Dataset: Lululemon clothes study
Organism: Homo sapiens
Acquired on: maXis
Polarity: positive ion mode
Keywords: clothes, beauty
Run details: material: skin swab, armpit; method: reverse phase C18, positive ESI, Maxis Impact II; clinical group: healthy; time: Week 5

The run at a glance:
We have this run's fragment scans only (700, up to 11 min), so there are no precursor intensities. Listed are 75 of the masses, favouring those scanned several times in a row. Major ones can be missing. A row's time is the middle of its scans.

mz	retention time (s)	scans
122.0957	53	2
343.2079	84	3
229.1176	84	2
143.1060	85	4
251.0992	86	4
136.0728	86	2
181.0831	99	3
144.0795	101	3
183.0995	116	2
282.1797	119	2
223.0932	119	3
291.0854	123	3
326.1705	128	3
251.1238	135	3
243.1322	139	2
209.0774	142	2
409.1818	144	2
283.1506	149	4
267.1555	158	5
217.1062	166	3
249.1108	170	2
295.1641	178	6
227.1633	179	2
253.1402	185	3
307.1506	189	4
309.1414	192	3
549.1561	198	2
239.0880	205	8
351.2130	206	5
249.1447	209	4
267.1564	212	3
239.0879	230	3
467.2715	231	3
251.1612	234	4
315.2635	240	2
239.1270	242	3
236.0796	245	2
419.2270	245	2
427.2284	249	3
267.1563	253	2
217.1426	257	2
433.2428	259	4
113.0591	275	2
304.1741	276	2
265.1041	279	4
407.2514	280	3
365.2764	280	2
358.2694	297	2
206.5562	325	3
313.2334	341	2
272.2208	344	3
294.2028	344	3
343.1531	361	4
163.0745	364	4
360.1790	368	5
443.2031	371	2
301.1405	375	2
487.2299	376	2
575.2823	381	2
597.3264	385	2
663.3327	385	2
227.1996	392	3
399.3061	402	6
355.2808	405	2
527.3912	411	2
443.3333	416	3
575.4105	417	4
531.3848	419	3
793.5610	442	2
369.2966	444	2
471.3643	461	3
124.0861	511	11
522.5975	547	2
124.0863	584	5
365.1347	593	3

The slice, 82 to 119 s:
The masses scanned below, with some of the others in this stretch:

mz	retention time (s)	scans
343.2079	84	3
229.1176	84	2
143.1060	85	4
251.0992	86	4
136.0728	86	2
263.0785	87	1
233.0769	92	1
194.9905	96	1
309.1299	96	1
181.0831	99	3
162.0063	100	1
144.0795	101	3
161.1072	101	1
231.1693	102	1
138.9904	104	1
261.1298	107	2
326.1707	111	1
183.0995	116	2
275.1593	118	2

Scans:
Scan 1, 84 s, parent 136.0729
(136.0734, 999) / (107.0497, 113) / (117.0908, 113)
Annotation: Tentative composition C6H11NNaO+. This scan alone may not settle the call.

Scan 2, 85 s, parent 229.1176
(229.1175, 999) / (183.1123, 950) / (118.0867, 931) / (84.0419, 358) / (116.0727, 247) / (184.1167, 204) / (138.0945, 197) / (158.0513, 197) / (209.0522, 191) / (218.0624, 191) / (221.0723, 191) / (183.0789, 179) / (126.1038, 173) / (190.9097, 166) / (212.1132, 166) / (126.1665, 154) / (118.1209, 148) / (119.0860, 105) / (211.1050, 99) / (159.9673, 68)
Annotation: [M+H]+ of C10H16N2O4; a weak lead is Pyroglutamylvaline, CC(C)C(NC(=O)C1CCC(=O)N1)C(=O)O or something close to it.

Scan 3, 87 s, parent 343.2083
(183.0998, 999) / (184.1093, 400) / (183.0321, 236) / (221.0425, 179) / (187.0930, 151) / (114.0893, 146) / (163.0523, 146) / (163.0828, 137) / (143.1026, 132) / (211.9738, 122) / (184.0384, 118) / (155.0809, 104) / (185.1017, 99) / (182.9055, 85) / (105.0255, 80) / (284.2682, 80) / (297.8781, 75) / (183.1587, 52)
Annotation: Tentative composition C16H32NaO6+. This scan alone may not settle the call. Estimated probability 0.90.
Peak formulas, by exact mass:
- 187.0930 C7H16NaO4+

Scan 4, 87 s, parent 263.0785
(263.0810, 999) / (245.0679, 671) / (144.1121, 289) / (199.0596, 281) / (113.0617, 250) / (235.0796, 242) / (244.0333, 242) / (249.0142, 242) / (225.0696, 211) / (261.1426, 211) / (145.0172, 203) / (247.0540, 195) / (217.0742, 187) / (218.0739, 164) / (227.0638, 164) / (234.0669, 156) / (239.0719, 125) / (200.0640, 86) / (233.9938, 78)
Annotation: Mass differences fit H2O to 245.0679, CH2O2 to 217.0742. No confident formula. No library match.

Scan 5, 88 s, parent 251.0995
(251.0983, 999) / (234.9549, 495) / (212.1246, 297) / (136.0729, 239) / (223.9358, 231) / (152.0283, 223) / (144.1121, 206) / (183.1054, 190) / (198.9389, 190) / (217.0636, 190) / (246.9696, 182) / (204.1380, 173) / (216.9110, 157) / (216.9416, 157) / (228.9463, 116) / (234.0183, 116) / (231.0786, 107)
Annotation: Comes out with scan 2, and the two masses fit one molecule, C10H16N2O4, as [M+H]+ there and [M+Na]+ here. The ion is then C10H16N2NaO4+.

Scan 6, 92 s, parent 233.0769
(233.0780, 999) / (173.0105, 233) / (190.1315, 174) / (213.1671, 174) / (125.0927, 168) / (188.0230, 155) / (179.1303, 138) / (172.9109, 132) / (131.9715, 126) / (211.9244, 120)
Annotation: Tentative composition C11H14NaO4+. This scan alone may not settle the call.

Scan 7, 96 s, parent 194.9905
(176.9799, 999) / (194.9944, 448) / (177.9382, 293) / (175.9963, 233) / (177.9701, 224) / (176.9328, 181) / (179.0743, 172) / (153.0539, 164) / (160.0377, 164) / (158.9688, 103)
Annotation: Likely inorganic or metal-containing ion. This scan alone may not settle the call. Estimated probability 0.77.

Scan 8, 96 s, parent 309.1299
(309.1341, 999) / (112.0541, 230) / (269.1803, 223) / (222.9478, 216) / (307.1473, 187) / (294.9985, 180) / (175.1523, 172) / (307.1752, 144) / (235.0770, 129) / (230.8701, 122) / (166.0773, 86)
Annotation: Tentative composition C14H22NaO6+. Another ion of the same compound would help confirm this. Much of the strong signal is not assigned to this ion.

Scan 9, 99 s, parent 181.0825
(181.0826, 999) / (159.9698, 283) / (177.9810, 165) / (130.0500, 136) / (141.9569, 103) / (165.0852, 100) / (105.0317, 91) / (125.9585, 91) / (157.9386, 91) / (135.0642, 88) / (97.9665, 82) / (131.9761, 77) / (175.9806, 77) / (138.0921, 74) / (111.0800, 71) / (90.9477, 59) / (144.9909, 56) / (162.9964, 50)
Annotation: Likely inorganic or metal-containing ion. This scan alone may not settle the call. Estimated probability 0.78.

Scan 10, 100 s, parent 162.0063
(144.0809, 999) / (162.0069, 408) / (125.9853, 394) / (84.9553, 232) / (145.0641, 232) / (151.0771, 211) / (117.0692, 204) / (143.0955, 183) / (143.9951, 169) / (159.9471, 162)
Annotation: Mass differences fit H2O to 143.9951, 2 H2O to 125.9853. No confident formula. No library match.

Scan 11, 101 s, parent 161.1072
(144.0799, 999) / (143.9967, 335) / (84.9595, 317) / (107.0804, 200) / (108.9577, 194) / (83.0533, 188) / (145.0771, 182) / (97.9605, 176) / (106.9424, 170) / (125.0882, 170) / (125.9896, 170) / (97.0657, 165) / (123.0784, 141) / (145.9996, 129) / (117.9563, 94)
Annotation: Likely formula C10H12N2 ([M+H]+, ion C10H13N2+). Much of the strong signal is not assigned to this ion.

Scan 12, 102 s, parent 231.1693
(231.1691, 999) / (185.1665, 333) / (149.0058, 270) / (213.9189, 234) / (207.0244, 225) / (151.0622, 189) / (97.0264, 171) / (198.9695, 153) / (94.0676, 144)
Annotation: Tentative composition C11H23N2O3+. This scan alone may not settle the call.

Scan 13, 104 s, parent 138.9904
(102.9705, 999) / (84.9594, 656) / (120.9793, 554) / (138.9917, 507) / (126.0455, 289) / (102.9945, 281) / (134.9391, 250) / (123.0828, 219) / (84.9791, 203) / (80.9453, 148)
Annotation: Probably not a sample metabolite as such: calcium adduct ion, CaCH7O5+. Estimated probability 0.79.

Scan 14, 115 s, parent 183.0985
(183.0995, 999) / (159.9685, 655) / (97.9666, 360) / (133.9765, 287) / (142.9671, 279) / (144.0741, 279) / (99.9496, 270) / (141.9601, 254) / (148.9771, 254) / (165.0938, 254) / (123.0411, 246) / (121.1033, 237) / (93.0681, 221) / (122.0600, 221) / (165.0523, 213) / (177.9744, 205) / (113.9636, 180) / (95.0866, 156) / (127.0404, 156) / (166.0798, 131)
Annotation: Tentative composition C6H11N6O+. This scan alone may not settle the call. Much of the strong signal is not assigned to this ion.

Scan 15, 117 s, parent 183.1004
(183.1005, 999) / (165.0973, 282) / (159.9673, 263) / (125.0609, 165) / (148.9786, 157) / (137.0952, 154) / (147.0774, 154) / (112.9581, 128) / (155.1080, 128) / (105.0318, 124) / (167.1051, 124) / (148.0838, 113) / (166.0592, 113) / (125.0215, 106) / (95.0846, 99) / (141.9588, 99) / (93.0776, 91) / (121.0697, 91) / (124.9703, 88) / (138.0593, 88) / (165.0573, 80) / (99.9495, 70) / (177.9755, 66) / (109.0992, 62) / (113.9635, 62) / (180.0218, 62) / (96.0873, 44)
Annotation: Ion formula C10H15O3+; adduct and structure open. This scan alone may not settle the call.

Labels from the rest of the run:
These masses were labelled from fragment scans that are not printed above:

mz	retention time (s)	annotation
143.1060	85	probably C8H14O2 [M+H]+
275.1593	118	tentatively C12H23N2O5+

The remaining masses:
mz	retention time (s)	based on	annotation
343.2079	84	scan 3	tentatively C16H32NaO6+
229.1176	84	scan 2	tentatively Pyroglutamylvaline or an isomer, C10H16N2O4 [M+H]+
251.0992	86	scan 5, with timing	probably [M+Na]+ of the molecule that gives 229.1176 (tentatively Pyroglutamylvaline or an isomer)
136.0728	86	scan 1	tentatively C6H11NNaO+
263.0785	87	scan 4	unassigned
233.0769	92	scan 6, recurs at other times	tentatively C11H14NaO4+ (perhaps background, or a peak's tail)
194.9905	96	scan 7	probably an inorganic or metal-containing ion
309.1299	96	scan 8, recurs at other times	tentatively C14H22NaO6+ (the spectrum may be mixed) (perhaps background, or a peak's tail)
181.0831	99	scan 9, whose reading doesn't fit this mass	unassigned
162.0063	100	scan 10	unassigned
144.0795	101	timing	probably [M+H-NH3]+ of the molecule that gives 161.1072 (C10H12N2)
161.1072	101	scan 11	probably C10H12N2 [M+H]+ (the spectrum may be mixed)
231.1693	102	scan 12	tentatively C11H23N2O3+
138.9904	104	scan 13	probably a calcium adduct ion
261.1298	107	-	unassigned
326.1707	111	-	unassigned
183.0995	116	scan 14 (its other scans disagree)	tentatively C6H11N6O+ (the spectrum may be mixed)

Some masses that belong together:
- At 84 s, 2 masses probably come from one molecule, tentatively Pyroglutamylvaline or an isomer (C10H16N2O4): 229.1176 [M+H]+ and 251.0992 [M+Na]+.
- At 101 s, 2 masses probably come from one molecule, C10H12N2: 161.1072 [M+H]+ and 144.0795 [M+H-NH3]+.